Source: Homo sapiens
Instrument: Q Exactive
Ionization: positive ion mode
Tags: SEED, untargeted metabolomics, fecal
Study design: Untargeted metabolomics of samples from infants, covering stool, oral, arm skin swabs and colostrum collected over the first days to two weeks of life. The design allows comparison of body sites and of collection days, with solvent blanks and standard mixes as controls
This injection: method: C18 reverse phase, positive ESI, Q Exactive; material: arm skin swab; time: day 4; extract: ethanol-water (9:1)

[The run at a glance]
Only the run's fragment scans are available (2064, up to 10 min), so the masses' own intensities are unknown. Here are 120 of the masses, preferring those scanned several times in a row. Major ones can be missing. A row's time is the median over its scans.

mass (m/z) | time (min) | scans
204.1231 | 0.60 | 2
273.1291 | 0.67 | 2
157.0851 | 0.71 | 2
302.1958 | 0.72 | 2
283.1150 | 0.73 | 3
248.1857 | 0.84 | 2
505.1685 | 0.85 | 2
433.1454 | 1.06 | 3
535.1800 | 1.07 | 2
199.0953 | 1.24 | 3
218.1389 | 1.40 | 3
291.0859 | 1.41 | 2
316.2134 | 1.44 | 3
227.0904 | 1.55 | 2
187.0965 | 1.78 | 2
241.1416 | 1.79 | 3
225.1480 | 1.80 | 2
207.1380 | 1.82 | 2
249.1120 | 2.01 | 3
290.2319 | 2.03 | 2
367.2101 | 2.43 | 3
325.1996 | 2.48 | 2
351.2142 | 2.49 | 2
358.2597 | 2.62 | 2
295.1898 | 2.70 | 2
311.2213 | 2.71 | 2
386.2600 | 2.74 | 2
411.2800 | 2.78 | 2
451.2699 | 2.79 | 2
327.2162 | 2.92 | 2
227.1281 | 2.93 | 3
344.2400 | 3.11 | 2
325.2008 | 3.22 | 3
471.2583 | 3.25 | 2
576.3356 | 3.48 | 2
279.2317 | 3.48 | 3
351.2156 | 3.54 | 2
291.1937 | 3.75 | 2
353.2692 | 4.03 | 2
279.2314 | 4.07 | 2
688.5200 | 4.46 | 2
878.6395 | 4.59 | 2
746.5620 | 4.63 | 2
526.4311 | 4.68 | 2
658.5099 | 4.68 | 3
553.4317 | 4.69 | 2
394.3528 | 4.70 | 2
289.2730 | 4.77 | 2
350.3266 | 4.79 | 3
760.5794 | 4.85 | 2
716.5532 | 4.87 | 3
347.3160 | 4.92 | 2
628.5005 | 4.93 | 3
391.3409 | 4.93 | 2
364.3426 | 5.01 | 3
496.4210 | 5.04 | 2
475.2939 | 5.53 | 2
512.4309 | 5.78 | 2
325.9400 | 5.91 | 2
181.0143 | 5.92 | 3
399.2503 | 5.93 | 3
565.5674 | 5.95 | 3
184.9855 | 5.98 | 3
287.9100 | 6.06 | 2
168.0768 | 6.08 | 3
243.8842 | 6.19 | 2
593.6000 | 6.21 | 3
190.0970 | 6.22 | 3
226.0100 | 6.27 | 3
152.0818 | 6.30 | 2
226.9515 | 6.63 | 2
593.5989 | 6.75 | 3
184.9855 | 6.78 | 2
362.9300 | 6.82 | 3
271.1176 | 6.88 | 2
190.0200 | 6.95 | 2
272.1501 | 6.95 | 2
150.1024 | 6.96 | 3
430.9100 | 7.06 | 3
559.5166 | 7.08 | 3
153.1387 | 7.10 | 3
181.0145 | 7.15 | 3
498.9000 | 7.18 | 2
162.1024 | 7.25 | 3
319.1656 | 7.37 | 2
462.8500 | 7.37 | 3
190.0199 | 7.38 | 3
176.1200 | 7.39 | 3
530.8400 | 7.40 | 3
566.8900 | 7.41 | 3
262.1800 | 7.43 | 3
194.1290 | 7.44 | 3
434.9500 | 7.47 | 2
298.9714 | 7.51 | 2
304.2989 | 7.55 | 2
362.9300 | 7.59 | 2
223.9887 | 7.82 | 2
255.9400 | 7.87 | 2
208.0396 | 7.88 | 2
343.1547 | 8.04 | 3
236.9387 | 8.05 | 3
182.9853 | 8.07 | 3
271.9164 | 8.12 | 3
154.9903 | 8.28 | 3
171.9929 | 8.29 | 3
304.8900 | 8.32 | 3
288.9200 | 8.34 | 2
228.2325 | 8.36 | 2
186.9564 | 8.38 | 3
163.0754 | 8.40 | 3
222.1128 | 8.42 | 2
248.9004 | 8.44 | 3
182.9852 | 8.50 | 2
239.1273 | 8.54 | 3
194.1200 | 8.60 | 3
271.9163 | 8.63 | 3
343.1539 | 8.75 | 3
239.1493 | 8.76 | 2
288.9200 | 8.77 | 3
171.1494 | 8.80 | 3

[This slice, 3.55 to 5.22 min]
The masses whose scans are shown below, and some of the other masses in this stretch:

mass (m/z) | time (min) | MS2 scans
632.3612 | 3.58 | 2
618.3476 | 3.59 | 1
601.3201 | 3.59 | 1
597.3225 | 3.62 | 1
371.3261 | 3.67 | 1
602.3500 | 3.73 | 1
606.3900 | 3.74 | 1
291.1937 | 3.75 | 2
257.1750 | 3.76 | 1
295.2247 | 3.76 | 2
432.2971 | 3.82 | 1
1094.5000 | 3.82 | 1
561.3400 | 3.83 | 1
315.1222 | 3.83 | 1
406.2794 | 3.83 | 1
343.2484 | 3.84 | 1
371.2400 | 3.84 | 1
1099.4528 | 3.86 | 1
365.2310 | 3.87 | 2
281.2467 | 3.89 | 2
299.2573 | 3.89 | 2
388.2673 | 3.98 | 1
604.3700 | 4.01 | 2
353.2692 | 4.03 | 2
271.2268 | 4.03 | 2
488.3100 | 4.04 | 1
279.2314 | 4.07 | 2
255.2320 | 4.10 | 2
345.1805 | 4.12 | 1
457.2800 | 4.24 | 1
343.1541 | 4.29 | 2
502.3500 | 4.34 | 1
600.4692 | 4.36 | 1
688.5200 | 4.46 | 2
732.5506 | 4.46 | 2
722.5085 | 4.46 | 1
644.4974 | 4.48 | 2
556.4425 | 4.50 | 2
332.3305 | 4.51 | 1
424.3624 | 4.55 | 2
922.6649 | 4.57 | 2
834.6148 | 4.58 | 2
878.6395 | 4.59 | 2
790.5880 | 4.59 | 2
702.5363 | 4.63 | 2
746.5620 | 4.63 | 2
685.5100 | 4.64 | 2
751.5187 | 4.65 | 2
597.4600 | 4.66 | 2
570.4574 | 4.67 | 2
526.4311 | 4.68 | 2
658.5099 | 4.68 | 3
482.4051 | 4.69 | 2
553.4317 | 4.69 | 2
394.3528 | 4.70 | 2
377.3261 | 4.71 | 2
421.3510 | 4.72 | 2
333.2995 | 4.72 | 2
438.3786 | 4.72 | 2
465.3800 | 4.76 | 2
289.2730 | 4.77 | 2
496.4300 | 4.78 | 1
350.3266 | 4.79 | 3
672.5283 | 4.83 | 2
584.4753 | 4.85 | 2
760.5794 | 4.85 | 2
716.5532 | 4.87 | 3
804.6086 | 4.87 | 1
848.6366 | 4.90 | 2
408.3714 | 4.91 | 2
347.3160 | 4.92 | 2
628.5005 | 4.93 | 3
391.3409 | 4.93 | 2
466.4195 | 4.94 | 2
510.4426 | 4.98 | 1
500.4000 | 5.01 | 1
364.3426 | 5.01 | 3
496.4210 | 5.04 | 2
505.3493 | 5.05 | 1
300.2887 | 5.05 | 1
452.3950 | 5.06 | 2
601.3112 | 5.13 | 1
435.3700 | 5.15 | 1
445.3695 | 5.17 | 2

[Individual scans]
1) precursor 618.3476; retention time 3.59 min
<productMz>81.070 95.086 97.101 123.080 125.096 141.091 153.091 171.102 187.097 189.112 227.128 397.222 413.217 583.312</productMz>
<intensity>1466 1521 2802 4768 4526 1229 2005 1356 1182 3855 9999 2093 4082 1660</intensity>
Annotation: Ion formula C30H52NO12+; adduct and structure open. Another ion of the same compound would help confirm this.
Peak formulas, by exact mass: 583.312: C30H47O11+ loss of H2O + NH3 | 413.217: C21H33O8+ | 397.222: C21H33O7+ | 227.128: C12H19O4+ | 189.112: C9H17O4+ | 187.097: C9H15O4+ | 171.102: C9H15O3+ | 153.091: C9H13O2+ | 141.091: C8H13O2+ | 125.096: C8H13O+ | 123.080: C8H11O+ | 97.101: C7H13+ | 95.086: C7H11+ | 81.070: C6H9+

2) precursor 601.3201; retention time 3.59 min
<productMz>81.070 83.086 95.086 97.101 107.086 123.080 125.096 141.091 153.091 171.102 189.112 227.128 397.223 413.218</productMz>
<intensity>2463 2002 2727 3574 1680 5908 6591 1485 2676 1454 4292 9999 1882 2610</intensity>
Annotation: Ion C30H49O12+, likely [M+H]+ of C30H48O12; structure open.
Peak formulas, by exact mass: 413.218: C21H33O8+ | 397.223: C21H33O7+ | 227.128: C12H19O4+ | 189.112: C9H17O4+ | 171.102: C9H15O3+ | 153.091: C9H13O2+ | 141.091: C8H13O2+ | 125.096: C8H13O+ | 123.080: C8H11O+ | 107.086: C8H11+ | 97.101: C7H13+ | 95.086: C7H11+ | 83.086: C6H11+ | 81.070: C6H9+

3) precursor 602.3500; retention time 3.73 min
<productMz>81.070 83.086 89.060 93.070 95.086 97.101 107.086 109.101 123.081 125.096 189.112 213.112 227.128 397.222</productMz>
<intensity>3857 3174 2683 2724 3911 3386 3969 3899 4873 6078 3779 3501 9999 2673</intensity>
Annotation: Ion C30H52NO11+, likely [M+NH4]+ of C30H48O11; structure open.
Peak formulas, by exact mass: 397.222: C21H33O7+ | 227.128: C12H19O4+ | 213.112: C11H17O4+ | 189.112: C9H17O4+ | 125.096: C8H13O+ | 123.081: C8H11O+ | 109.101: C8H13+ | 107.086: C8H11+ | 97.101: C7H13+ | 95.086: C7H11+ | 93.070: C7H9+ | 89.060: C4H9O2+ | 83.086: C6H11+ | 81.070: C6H9+

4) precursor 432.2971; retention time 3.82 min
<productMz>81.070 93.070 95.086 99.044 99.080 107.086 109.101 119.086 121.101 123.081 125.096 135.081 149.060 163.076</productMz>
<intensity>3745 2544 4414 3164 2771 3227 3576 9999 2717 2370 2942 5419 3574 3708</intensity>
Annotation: Ion C22H42NO7+, likely [M+NH4]+ of C22H38O7; structure open. This scan alone may not settle the call.
Peak formulas, by exact mass: 163.076: C10H11O2+ | 149.060: C9H9O2+ | 135.081: C9H11O+ | 125.096: C8H13O+ | 123.081: C8H11O+ | 121.101: C9H13+ | 119.086: C9H11+ | 109.101: C8H13+ | 107.086: C8H11+ | 99.080: C6H11O+ | 99.044: C5H7O2+ | 95.086: C7H11+ | 93.070: C7H9+ | 81.070: C6H9+

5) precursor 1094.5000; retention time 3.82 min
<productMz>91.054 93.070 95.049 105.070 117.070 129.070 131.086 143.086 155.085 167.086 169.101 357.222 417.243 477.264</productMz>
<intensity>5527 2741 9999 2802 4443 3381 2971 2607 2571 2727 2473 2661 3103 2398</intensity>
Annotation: Fragments with one fitting formula: 169.101 C13H13+, 155.085 C12H11+, 143.086 C11H11+, 131.086 C10H11+, 129.070 C10H9+, 117.070 C9H9+, 105.070 C8H9+, 93.070 C7H9+, 91.054 C7H7+. Often a marker: 91.054 (benzyl or tropylium); isomers are possible. No formula scored well. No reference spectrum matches.

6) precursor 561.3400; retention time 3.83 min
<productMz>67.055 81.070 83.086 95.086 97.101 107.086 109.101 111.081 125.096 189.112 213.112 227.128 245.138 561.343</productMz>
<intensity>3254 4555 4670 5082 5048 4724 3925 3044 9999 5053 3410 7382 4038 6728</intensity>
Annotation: Best ion formula, uncertain: C30H50NaO8+. Another ion of the same compound would help confirm this.
Peak formulas, by exact mass: 561.343: C30H50NaO8+ (precursor) | 245.138: C12H21O5+ | 227.128: C12H19O4+ | 213.112: C11H17O4+ | 189.112: C9H17O4+ | 125.096: C8H13O+ | 111.081: C7H11O+ | 109.101: C8H13+ | 107.086: C8H11+ | 97.101: C7H13+ | 95.086: C7H11+ | 83.086: C6H11+ | 81.070: C6H9+ | 67.055: C5H7+

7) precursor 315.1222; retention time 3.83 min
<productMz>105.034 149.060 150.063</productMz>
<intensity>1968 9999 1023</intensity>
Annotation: Likely Diethylene glycol dibenzoate, O=C(OCCOCCOC(=O)c1ccccc1)c1ccccc1 (C18H18O5, [M+H]+).
Ranked candidates for C18H18O5 [M+H]+: Diethylene glycol dibenzoate, O=C(OCCOCCOC(=O)c1ccccc1)c1ccccc1 0.84 | other 0.16
Peak formulas, by exact mass: 149.060: C9H9O2+ (piece *CCOC(=O)c1ccccc1) | 105.034: C7H5O+ benzoyl

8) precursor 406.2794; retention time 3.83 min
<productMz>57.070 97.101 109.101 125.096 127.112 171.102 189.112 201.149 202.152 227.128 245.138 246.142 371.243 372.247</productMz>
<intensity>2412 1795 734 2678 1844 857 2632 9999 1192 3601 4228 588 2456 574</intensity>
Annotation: Best ion formula, uncertain: C20H40NO7+.
Peak formulas, by exact mass: 371.243: C20H35O6+ loss of H2O + NH3 | 245.138: C12H21O5+ | 201.149: C11H21O3+ | 189.112: C9H17O4+ | 171.102: C9H15O3+ | 127.112: C8H15O+ | 125.096: C8H13O+ | 109.101: C8H13+ | 97.101: C7H13+ | 57.070: C4H9+

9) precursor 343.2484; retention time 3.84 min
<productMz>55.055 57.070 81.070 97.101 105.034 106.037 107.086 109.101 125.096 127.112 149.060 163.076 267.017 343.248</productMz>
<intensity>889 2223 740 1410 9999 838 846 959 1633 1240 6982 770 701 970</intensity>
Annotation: Ion C19H35O5+, likely [M+H]+ of C19H34O5; structure open. This scan alone may not settle the call.
Peak formulas, by exact mass: 343.248: C19H35O5+ (precursor) | 163.076: C10H11O2+ | 149.060: C9H9O2+ | 127.112: C8H15O+ | 125.096: C8H13O+ | 109.101: C8H13+ | 107.086: C8H11+ | 105.034: C7H5O+ | 97.101: C7H13+ | 81.070: C6H9+ | 57.070: C4H9+ | 55.055: C4H7+

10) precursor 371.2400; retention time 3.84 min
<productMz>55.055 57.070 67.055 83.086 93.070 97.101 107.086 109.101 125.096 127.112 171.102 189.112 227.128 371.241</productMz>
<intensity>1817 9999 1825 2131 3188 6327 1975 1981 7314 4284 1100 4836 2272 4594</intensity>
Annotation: Best ion formula, uncertain: C20H35O6+.
Peak formulas, by exact mass: 371.241: C20H35O6+ (precursor) | 227.128: C12H19O4+ | 189.112: C9H17O4+ | 171.102: C9H15O3+ | 127.112: C8H15O+ | 125.096: C8H13O+ | 109.101: C8H13+ | 107.086: C8H11+ | 97.101: C7H13+ | 93.070: C7H9+ | 83.086: C6H11+ | 67.055: C5H7+ | 57.070: C4H9+ | 55.055: C4H7+

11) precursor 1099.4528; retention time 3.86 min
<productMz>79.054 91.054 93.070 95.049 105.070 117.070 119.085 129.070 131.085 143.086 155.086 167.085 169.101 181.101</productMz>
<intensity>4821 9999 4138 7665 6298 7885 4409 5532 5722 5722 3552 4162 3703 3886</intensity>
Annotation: Fragments with one fitting formula: 169.101 C13H13+, 155.086 C12H11+, 143.086 C11H11+, 131.085 C10H11+, 129.070 C10H9+, 119.085 C9H11+, 117.070 C9H9+, 105.070 C8H9+, 93.070 C7H9+, 91.054 C7H7+, 79.054 C6H7+. Often a marker: 91.054 (benzyl or tropylium); isomers are possible. No formula scored well. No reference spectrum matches.

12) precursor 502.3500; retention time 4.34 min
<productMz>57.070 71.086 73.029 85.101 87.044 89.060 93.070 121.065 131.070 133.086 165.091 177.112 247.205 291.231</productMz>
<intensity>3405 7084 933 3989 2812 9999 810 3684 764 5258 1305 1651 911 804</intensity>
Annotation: Fragments with one fitting formula: 93.070 C7H9+, 89.060 C4H9O2+, 87.044 C4H7O2+, 85.101 C6H13+, 73.029 C3H5O2+, 71.086 C5H11+, 57.070 C4H9+. Often a marker: 89.060 (polyethylene glycol unit); isomers are possible. No formula scored well. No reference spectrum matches.

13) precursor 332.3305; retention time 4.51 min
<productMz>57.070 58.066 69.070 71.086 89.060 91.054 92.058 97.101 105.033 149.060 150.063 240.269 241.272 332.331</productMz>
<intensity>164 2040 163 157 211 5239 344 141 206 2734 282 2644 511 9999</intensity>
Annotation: Ion formula C23H42N+; adduct and structure open.
Peak formulas, by exact mass: 332.331: C23H42N+ (precursor) | 240.269: C16H34N+ loss of C7H8 | 91.054: C7H7+ | 58.066: C3H8N+

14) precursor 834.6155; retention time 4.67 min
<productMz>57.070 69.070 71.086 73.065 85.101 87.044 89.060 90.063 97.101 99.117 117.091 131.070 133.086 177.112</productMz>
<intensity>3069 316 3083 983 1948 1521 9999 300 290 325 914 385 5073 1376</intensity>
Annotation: Ion C41H88NO15+, likely [M+NH4]+ of C41H84O15; structure open. Likely class: Organooxygen compounds.
Ranked candidates for C41H84O15 [M+NH4]+: CCCCCCCCCCCCCOCCOCCOCCOCCOCCOCCOCCOCCOCCOCCOCCOCCOCCOCCO 0.28 | CC(C)CCCCCCCCCCOCCOCCOCCOCCOCCOCCOCCOCCOCCOCCOCCOCCOCCOCCO 0.06 | other 0.66
Peak formulas, by exact mass: 177.112: C8H17O4+ | 133.086: C6H13O3+ | 117.091: C6H13O2+ | 89.060: C4H9O2+ | 87.044: C4H7O2+ | 85.101: C6H13+ | 73.065: C4H9O+ | 71.086: C5H11+ | 57.070: C4H9+

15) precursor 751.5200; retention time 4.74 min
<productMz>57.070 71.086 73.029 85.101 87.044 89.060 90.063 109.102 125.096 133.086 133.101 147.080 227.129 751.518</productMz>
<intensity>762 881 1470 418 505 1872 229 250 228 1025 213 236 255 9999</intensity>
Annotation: Best ion formula, uncertain: C37H76NaO13+. Another ion of the same compound would help confirm this.
Peak formulas, by exact mass: 751.518: C37H76NaO13+ (precursor) | 227.129: C12H19O4+ | 147.080: C10H11O+ | 133.101: C10H13+ | 133.086: C6H13O3+ | 125.096: C8H13O+ | 109.102: C8H13+ | 89.060: C4H9O2+ | 87.044: C4H7O2+ | 85.101: C6H13+ | 73.029: C3H5O2+ | 71.086: C5H11+ | 57.070: C4H9+

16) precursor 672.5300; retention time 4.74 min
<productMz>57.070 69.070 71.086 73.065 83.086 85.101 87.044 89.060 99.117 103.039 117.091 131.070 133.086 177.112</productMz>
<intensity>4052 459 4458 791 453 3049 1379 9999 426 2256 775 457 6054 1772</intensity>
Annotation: [M+NH4]+ of C34H70O11; a weak lead is CCCCCCCCCCCCCCOCCOCCOCCOCCOCCOCCOCCOCCOCCOCCO or something close to it.
Peak formulas, by exact mass: 177.112: C8H17O4+ | 133.086: C6H13O3+ | 131.070: C6H11O3+ | 117.091: C6H13O2+ | 103.039: C4H7O3+ | 99.117: C7H15+ | 89.060: C4H9O2+ | 87.044: C4H7O2+ | 85.101: C6H13+ | 83.086: C6H11+ | 73.065: C4H9O+ | 71.086: C5H11+ | 69.070: C5H9+ | 57.070: C4H9+

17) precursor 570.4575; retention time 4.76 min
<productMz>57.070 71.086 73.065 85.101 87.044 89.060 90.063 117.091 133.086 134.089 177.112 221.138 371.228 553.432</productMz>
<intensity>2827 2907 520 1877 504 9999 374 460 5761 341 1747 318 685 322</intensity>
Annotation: [M+NH4]+ of C29H60O9; a weak lead is CCCCCCCCCCCCCOCCOCCOCCOCCOCCOCCOCCOCCO or something close to it.
Ranked candidates for C29H60O9 [M+NH4]+: CCCCCCCCCCCCCOCCOCCOCCOCCOCCOCCOCCOCCO 0.41 | CC(C)CCCCCCCCCCOCCOCCOCCOCCOCCOCCOCCOCCO 0.10 | other 0.49
Peak formulas, by exact mass: 371.228: C16H35O9+ | 177.112: C8H17O4+ | 133.086: C6H13O3+ | 117.091: C6H13O2+ | 89.060: C4H9O2+ | 87.044: C4H7O2+ | 85.101: C6H13+ | 73.065: C4H9O+ | 71.086: C5H11+ | 57.070: C4H9+

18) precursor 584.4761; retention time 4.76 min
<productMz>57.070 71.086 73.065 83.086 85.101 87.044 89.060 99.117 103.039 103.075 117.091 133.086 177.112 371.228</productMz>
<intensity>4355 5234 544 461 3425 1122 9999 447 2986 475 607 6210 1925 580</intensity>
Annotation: [M+NH4]+ of C30H62O9; a weak lead is CCCCCCCCCCCCCCOCCOCCOCCOCCOCCOCCOCCOCCO or something close to it.
Peak formulas, by exact mass: 371.228: C16H35O9+ | 177.112: C8H17O4+ | 133.086: C6H13O3+ | 117.091: C6H13O2+ | 103.075: C5H11O2+ | 103.039: C4H7O3+ | 99.117: C7H15+ | 89.060: C4H9O2+ | 87.044: C4H7O2+ | 85.101: C6H13+ | 83.086: C6H11+ | 73.065: C4H9O+ | 71.086: C5H11+ | 57.070: C4H9+

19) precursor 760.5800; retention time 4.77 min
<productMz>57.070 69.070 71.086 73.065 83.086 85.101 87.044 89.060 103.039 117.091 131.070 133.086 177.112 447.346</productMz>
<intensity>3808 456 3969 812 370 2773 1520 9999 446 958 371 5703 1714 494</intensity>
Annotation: [M+NH4]+ of C38H78O13; a weak lead is CCCCCCCCCCCCCCOCCOCCOCCOCCOCCOCCOCCOCCOCCOCCOCCOCCO or something close to it. Likely class: Organooxygen compounds.
Peak formulas, by exact mass: 177.112: C8H17O4+ | 133.086: C6H13O3+ | 117.091: C6H13O2+ | 103.039: C4H7O3+ | 89.060: C4H9O2+ | 87.044: C4H7O2+ | 85.101: C6H13+ | 73.065: C4H9O+ | 71.086: C5H11+ | 69.070: C5H9+ | 57.070: C4H9+

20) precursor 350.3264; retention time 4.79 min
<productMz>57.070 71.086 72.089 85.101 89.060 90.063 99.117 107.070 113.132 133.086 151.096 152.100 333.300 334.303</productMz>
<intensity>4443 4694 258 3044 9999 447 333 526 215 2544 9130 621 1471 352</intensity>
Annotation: [M+NH4]+ of C19H40O4; a weak lead is 2-[2-(2-tridecoxyethoxy)ethoxy]ethanol, CCCCCCCCCCCCCOCCOCCOCCO or something close to it.
Peak formulas, by exact mass: 333.300: C19H41O4+ loss of NH3 | 151.096: C6H15O4+ | 107.070: C4H11O3+ | 85.101: C6H13+ | 71.086: C5H11+ | 57.070: C4H9+

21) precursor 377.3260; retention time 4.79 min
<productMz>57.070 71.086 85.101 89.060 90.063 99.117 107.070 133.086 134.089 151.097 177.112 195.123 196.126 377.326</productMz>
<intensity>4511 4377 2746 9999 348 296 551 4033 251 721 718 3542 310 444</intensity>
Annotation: [M+H]+ of C21H44O5; a weak lead is 2-[2-[2-(2-tridecoxyethoxy)ethoxy]ethoxy]ethanol, CCCCCCCCCCCCCOCCOCCOCCOCCO or something close to it.
Peak formulas, by exact mass: 377.326: C21H45O5+ (precursor) | 195.123: C8H19O5+ | 151.097: C6H15O4+ | 107.070: C4H11O3+ | 85.101: C6H13+ | 71.086: C5H11+ | 57.070: C4H9+

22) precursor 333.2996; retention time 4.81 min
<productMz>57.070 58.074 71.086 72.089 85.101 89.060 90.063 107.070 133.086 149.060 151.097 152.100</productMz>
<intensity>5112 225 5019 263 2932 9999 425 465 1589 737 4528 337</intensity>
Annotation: Elutes with scan 20, and the two masses fit one molecule, C19H40O4, as [M+NH4]+ there and [M+H]+ here. [M+H]+ of C19H40O4; a weak lead is 2-[2-(2-tridecoxyethoxy)ethoxy]ethanol, CCCCCCCCCCCCCOCCOCCOCCO or something close to it. Likely class: Organooxygen compounds.
Peak formulas, by exact mass: 151.097: C6H15O4+ | 107.070: C4H11O3+ | 85.101: C6H13+ | 71.086: C5H11+ | 57.070: C4H9+

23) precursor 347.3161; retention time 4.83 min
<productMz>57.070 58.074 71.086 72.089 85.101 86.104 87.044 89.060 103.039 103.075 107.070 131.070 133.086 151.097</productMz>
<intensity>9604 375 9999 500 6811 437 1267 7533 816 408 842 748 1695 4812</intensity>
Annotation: [M+H]+ of C20H42O4; a weak lead is 2-[2-(2-tetradecoxyethoxy)ethoxy]ethanol, CCCCCCCCCCCCCCOCCOCCOCCO or something close to it.
Peak formulas, by exact mass: 151.097: C6H15O4+ | 131.070: C6H11O3+ | 107.070: C4H11O3+ | 103.075: C5H11O2+ | 103.039: C4H7O3+ | 87.044: C4H7O2+ | 85.101: C6H13+ | 71.086: C5H11+ | 57.070: C4H9+

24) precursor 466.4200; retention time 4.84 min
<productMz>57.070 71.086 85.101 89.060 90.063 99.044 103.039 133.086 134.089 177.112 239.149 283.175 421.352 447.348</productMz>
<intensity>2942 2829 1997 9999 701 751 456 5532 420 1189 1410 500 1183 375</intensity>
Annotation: Fragments with one fitting formula: 89.060 C4H9O2+, 85.101 C6H13+, 71.086 C5H11+, 57.070 C4H9+. Often a marker: 89.060 (polyethylene glycol unit); isomers are possible. No formula scored well. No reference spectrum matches.

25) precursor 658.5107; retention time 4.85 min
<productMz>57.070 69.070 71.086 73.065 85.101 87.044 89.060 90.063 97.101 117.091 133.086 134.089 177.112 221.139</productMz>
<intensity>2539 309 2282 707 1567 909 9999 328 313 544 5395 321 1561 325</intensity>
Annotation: [M+NH4]+ of C33H68O11; a weak lead is C13-Alcohol-10-ethoxylate, CCCCCCCCCCCCCOCCOCCOCCOCCOCCOCCOCCOCCOCCOCCO or something close to it. Likely class: Organooxygen compounds.
Ranked candidates for C33H68O11 [M+NH4]+: C13-Alcohol-10-ethoxylate, CCCCCCCCCCCCCOCCOCCOCCOCCOCCOCCOCCOCCOCCOCCO 0.38 | CC(C)CCCCCCCCCCOCCOCCOCCOCCOCCOCCOCCOCCOCCOCCO 0.04 | other 0.58
Peak formulas, by exact mass: 177.112: C8H17O4+ | 133.086: C6H13O3+ | 117.091: C6H13O2+ | 89.060: C4H9O2+ | 87.044: C4H7O2+ | 85.101: C6H13+ | 73.065: C4H9O+ | 71.086: C5H11+ | 57.070: C4H9+

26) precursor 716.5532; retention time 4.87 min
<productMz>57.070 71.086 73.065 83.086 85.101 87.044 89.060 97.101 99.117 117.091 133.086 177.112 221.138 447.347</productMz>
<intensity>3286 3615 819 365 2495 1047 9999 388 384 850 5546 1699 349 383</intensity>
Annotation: [M+NH4]+ of C36H74O12; a weak lead is CCCCCCCCCCCCCCOCCOCCOCCOCCOCCOCCOCCOCCOCCOCCOCCO or something close to it.
Peak formulas, by exact mass: 177.112: C8H17O4+ | 133.086: C6H13O3+ | 117.091: C6H13O2+ | 89.060: C4H9O2+ | 87.044: C4H7O2+ | 85.101: C6H13+ | 73.065: C4H9O+ | 71.086: C5H11+ | 57.070: C4H9+

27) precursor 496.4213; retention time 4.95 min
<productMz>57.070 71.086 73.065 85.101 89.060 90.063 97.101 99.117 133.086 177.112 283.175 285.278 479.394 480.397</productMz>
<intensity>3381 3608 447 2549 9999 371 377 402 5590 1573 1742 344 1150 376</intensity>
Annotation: [M+NH4]+ of C26H54O7; a weak lead is 3,6,9,12,15,18-Hexaoxadotriacontan-1-ol, CCCCCCCCCCCCCCOCCOCCOCCOCCOCCOCCO or something close to it.
Peak formulas, by exact mass: 479.394: C26H55O7+ loss of NH3 | 283.175: C12H27O7+ | 99.117: C7H15+ | 85.101: C6H13+ | 73.065: C4H9O+ | 71.086: C5H11+ | 57.070: C4H9+

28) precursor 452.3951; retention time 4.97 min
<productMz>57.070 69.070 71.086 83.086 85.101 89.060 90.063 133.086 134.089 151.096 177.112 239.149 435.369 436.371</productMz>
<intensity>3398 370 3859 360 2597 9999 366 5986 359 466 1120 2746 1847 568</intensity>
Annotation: [M+NH4]+ of C24H50O6; a weak lead is CCCCCCCCCCCCCCOCCOCCOCCOCCOCCO or something close to it.
Peak formulas, by exact mass: 435.369: C24H51O6+ loss of NH3 | 239.149: C10H23O6+ | 151.096: C6H15O4+ | 85.101: C6H13+ | 71.086: C5H11+ | 57.070: C4H9+

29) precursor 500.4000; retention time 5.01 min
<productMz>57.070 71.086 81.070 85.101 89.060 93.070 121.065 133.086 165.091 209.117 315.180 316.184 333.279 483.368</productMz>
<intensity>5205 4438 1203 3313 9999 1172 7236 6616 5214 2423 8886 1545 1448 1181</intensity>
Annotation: Fragments with one fitting formula: 93.070 C7H9+, 89.060 C4H9O2+, 85.101 C6H13+, 81.070 C6H9+, 71.086 C5H11+, 57.070 C4H9+. Often a marker: 89.060 (polyethylene glycol unit); isomers are possible. No formula scored well. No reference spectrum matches.

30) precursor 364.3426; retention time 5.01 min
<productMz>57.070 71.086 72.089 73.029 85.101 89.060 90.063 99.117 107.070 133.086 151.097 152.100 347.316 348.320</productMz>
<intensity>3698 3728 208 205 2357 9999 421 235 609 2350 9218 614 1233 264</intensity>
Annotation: [M+NH4]+ of C20H42O4; probably 2-[2-(2-tetradecoxyethoxy)ethoxy]ethanol, CCCCCCCCCCCCCCOCCOCCOCCO or a near isomer.
Peak formulas, by exact mass: 347.316: C20H43O4+ loss of NH3 | 151.097: C6H15O4+ | 107.070: C4H11O3+ | 85.101: C6H13+ | 71.086: C5H11+ | 57.070: C4H9+

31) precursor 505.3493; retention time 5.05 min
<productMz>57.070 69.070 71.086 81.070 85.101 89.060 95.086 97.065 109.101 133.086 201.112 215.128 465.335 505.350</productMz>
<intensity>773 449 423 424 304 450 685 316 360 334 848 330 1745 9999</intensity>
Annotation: Best ion formula, uncertain: C30H49O6+. This scan alone may not settle the call.
Peak formulas, by exact mass: 505.350: C30H49O6+ (precursor) | 215.128: C11H19O4+ | 201.112: C10H17O4+ | 109.101: C8H13+ | 97.065: C6H9O+ | 95.086: C7H11+ | 85.101: C6H13+ | 81.070: C6H9+ | 71.086: C5H11+ | 69.070: C5H9+ | 57.070: C4H9+

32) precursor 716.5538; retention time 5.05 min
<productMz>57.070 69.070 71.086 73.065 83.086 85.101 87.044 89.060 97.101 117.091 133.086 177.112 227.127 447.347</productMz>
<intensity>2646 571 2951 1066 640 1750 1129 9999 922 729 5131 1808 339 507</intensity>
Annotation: [M+NH4]+ of C36H74O12; a weak lead is CCCCCCCCCCCCCCOCCOCCOCCOCCOCCOCCOCCOCCOCCOCCOCCO or something close to it.
Peak formulas, by exact mass: 177.112: C8H17O4+ | 133.086: C6H13O3+ | 117.091: C6H13O2+ | 97.101: C7H13+ | 89.060: C4H9O2+ | 87.044: C4H7O2+ | 85.101: C6H13+ | 83.086: C6H11+ | 73.065: C4H9O+ | 71.086: C5H11+ | 69.070: C5H9+ | 57.070: C4H9+

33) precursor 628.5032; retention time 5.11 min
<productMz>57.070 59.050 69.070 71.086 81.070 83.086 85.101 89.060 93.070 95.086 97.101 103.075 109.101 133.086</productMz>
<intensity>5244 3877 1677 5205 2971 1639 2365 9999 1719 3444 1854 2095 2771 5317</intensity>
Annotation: Ion C32H70NO10+, likely [M+NH4]+ of C32H66O10; structure open. This scan alone may not settle the call.
Ranked candidates for C32H66O10 [M+NH4]+: CCCCCCCCCCCCCCOCCOCCOCCOCCOCCOCCOCCOCCOCCO 0.16 | CCCCCCCCCCCCOCC(C)OCC(C)OCCOCCOCCOCCOCCOCCOCCO 0.10 | other 0.74
Peak formulas, by exact mass: 133.086: C6H13O3+ | 109.101: C8H13+ | 103.075: C5H11O2+ | 97.101: C7H13+ | 95.086: C7H11+ | 93.070: C7H9+ | 89.060: C4H9O2+ | 85.101: C6H13+ | 83.086: C6H11+ | 81.070: C6H9+ | 71.086: C5H11+ | 69.070: C5H9+ | 59.050: C3H7O+ | 57.070: C4H9+

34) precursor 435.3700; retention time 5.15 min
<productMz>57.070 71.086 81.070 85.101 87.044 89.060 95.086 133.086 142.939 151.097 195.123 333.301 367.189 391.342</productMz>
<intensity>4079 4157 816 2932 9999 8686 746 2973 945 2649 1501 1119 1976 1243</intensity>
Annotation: Best ion formula, uncertain: C24H51O6+.
Ranked candidates for C24H50O6 [M+H]+: CCCCCCCCCCCCCCOCCOCCOCCOCCOCCO 0.43 | other 0.57
Peak formulas, by exact mass: 391.342: C22H47O5+ loss of C2H4O | 333.301: C19H41O4+ | 195.123: C8H19O5+ | 151.097: C6H15O4+ | 95.086: C7H11+ | 87.044: C4H7O2+ | 85.101: C6H13+ | 81.070: C6H9+ | 71.086: C5H11+ | 57.070: C4H9+

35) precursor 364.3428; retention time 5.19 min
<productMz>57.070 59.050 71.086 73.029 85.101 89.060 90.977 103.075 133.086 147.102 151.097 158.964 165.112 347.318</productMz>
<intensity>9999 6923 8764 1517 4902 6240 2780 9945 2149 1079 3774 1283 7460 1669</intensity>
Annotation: [M+NH4]+ of C20H42O4; a weak lead is 1-[2-[2-(2-methoxyethoxy)ethoxy]ethoxy]tridecane, CCCCCCCCCCCCCOCCOCCOCCOC or something close to it.
Peak formulas, by exact mass: 347.318: C20H43O4+ loss of NH3 | 165.112: C7H17O4+ | 151.097: C6H15O4+ | 147.102: C7H15O3+ | 103.075: C5H11O2+ | 85.101: C6H13+ | 73.029: C3H5O2+ | 71.086: C5H11+ | 59.050: C3H7O+ | 57.070: C4H9+

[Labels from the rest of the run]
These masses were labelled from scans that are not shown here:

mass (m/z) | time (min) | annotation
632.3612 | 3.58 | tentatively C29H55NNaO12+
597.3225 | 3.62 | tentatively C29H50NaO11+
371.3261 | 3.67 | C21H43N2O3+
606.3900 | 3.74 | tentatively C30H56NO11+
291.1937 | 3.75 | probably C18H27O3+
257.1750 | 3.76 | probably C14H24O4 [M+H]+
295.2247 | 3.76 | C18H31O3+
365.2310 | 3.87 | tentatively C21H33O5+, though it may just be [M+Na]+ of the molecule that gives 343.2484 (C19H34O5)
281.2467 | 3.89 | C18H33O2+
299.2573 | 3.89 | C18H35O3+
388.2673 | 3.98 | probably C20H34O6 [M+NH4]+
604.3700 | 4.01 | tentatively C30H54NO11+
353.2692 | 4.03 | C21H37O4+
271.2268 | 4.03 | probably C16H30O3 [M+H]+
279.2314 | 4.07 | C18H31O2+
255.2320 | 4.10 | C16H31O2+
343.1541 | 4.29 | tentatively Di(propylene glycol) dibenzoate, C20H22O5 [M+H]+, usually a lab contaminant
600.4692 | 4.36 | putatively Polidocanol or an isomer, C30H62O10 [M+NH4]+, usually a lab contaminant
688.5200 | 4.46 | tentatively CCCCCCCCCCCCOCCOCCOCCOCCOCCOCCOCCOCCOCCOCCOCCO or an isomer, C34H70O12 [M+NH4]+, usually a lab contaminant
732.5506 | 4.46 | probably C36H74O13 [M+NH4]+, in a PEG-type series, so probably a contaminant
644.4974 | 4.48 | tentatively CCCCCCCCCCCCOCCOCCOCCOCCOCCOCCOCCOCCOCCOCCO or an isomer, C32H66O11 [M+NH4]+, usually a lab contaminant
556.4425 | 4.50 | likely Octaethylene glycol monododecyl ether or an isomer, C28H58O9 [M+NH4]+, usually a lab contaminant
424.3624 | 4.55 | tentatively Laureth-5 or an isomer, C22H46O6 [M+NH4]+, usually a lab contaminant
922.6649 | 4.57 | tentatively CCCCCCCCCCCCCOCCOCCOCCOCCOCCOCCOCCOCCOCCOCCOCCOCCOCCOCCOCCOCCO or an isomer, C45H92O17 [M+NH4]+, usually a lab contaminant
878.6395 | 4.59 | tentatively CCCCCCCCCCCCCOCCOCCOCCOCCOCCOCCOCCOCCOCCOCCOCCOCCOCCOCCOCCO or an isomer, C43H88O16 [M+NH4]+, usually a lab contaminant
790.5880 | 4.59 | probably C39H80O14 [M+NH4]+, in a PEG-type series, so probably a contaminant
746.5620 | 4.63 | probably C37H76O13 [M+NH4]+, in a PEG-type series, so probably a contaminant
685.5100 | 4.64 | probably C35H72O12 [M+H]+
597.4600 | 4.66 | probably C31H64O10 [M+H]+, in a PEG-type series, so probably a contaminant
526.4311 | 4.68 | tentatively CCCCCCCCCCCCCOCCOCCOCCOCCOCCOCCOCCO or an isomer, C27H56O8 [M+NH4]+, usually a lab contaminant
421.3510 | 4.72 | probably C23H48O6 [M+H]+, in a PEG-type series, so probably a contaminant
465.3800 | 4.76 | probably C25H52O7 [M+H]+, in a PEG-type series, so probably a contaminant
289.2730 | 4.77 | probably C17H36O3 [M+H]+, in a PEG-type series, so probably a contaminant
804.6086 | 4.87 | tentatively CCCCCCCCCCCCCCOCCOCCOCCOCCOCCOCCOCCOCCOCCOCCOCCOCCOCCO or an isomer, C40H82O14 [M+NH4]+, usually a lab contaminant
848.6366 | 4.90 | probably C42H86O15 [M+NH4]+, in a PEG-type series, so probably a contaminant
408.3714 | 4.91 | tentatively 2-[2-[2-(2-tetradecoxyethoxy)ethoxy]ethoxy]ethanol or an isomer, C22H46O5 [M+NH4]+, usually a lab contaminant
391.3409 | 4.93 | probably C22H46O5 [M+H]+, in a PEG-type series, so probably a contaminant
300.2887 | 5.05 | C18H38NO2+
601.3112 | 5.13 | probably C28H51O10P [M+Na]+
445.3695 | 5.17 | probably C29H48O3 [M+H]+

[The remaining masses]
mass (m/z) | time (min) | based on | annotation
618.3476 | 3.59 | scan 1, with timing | probably [M+NH4]+ of the molecule that gives 601.3201 (C30H48O12)
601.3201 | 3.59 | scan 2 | probably C30H48O12 [M+H]+
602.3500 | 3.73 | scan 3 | probably C30H48O11 [M+NH4]+
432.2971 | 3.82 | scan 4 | probably C22H38O7 [M+NH4]+
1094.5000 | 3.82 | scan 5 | unknown
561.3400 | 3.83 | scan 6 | tentatively C30H50NaO8+
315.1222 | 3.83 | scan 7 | likely Diethylene glycol dibenzoate, C18H18O5 [M+H]+, usually a lab contaminant
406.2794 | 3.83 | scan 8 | tentatively C20H40NO7+
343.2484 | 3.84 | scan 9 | probably C19H34O5 [M+H]+
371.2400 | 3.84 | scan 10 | tentatively C20H35O6+
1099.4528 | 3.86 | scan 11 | unknown
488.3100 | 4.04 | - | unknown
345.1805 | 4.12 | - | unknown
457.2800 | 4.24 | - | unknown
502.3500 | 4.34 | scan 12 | unknown
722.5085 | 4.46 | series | probably a PEG-type polymer or detergent, in a series 44.026 Da apart in neutral mass
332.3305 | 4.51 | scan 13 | C23H42N+
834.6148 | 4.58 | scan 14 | probably C41H84O15 [M+NH4]+, in a PEG-type series, so probably a contaminant
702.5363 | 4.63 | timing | probably [M+NH4]+ of the molecule that gives 685.5100 (C35H72O12)
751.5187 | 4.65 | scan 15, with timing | probably [M+Na]+ of the molecule that gives 746.5620 (C37H76O13), in a PEG-type series, so probably a contaminant
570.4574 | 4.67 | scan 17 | tentatively CCCCCCCCCCCCCOCCOCCOCCOCCOCCOCCOCCOCCO or an isomer, C29H60O9 [M+NH4]+, usually a lab contaminant
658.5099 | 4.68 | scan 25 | tentatively C13-Alcohol-10-ethoxylate or an isomer, C33H68O11 [M+NH4]+, usually a lab contaminant
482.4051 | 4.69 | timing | probably [M+NH4]+ of the molecule that gives 465.3800 (C25H52O7), in a PEG-type series, so probably a contaminant
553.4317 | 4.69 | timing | probably [M+H]+ of the molecule that gives 570.4574 (tentatively CCCCCCCCCCCCCOCCOCCOCCOCCOCCOCCOCCOCCO or an isomer), usually a lab contaminant
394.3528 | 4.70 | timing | probably [M+NH4]+ of the molecule that gives 377.3261 (C21H44O5), usually a lab contaminant
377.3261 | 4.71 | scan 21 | tentatively 2-[2-[2-(2-tridecoxyethoxy)ethoxy]ethoxy]ethanol or an isomer, C21H44O5 [M+H]+, usually a lab contaminant
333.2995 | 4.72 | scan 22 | tentatively 2-[2-(2-tridecoxyethoxy)ethoxy]ethanol or an isomer, C19H40O4 [M+H]+, usually a lab contaminant
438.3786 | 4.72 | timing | probably [M+NH4]+ of the molecule that gives 421.3510 (C23H48O6), in a PEG-type series, so probably a contaminant
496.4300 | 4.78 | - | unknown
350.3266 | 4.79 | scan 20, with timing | probably [M+NH4]+ of the molecule that gives 333.2995 (tentatively 2-[2-(2-tridecoxyethoxy)ethoxy]ethanol or an isomer), usually a lab contaminant
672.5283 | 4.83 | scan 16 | tentatively CCCCCCCCCCCCCCOCCOCCOCCOCCOCCOCCOCCOCCOCCOCCO or an isomer, C34H70O11 [M+NH4]+, usually a lab contaminant
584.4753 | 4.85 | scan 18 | tentatively CCCCCCCCCCCCCCOCCOCCOCCOCCOCCOCCOCCOCCO or an isomer, C30H62O9 [M+NH4]+, usually a lab contaminant
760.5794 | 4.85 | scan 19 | tentatively CCCCCCCCCCCCCCOCCOCCOCCOCCOCCOCCOCCOCCOCCOCCOCCOCCO or an isomer, C38H78O13 [M+NH4]+, usually a lab contaminant
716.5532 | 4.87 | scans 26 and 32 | tentatively CCCCCCCCCCCCCCOCCOCCOCCOCCOCCOCCOCCOCCOCCOCCOCCO or an isomer, C36H74O12 [M+NH4]+, usually a lab contaminant
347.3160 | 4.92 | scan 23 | tentatively 2-[2-(2-tetradecoxyethoxy)ethoxy]ethanol or an isomer, C20H42O4 [M+H]+, usually a lab contaminant
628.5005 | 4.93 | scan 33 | probably C32H66O10 [M+NH4]+, in a PEG-type series, so probably a contaminant
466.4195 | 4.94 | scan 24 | unknown
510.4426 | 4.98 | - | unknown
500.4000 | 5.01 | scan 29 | unknown
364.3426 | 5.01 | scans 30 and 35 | likely 2-[2-(2-tetradecoxyethoxy)ethoxy]ethanol or an isomer, C20H42O4 [M+NH4]+, usually a lab contaminant
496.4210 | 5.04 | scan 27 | tentatively 3,6,9,12,15,18-Hexaoxadotriacontan-1-ol or an isomer, C26H54O7 [M+NH4]+, usually a lab contaminant
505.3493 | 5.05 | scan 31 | tentatively C30H49O6+
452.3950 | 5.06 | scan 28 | tentatively CCCCCCCCCCCCCCOCCOCCOCCOCCOCCO or an isomer, C24H50O6 [M+NH4]+, usually a lab contaminant
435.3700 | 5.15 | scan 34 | tentatively C24H51O6+, in a PEG-type series, so probably a contaminant

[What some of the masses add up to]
- At 3.59 min, 2 masses probably come from one molecule, C30H48O12: 601.3201 [M+H]+ and 618.3476 [M+NH4]+.
- At 4.63 min, 2 masses probably come from one molecule, C37H76O13, in a PEG-type series, so probably a contaminant: 746.5620 [M+NH4]+ and 751.5187 [M+Na]+.
- At 4.64 min, 2 masses probably come from one molecule, C35H72O12: 685.5100 [M+H]+ and 702.5363 [M+NH4]+.
- At 4.67 min, 2 masses probably come from one molecule, tentatively CCCCCCCCCCCCCOCCOCCOCCOCCOCCOCCOCCOCCO or an isomer (C29H60O9), usually a lab contaminant: 570.4574 [M+NH4]+ and 553.4317 [M+H]+.
- At 4.71 min, 2 masses probably come from one molecule, tentatively 2-[2-[2-(2-tridecoxyethoxy)ethoxy]ethoxy]ethanol or an isomer (C21H44O5), usually a lab contaminant: 377.3261 [M+H]+ and 394.3528 [M+NH4]+.
- At 4.72 min, 2 masses probably come from one molecule, C23H48O6, in a PEG-type series, so probably a contaminant: 421.3510 [M+H]+ and 438.3786 [M+NH4]+.
- At 4.72 min, 2 masses probably come from one molecule, tentatively 2-[2-(2-tridecoxyethoxy)ethoxy]ethanol or an isomer (C19H40O4), usually a lab contaminant: 333.2995 [M+H]+ and 350.3266 [M+NH4]+.
- At 4.76 min, 2 masses probably come from one molecule, C25H52O7, in a PEG-type series, so probably a contaminant: 465.3800 [M+H]+ and 482.4051 [M+NH4]+.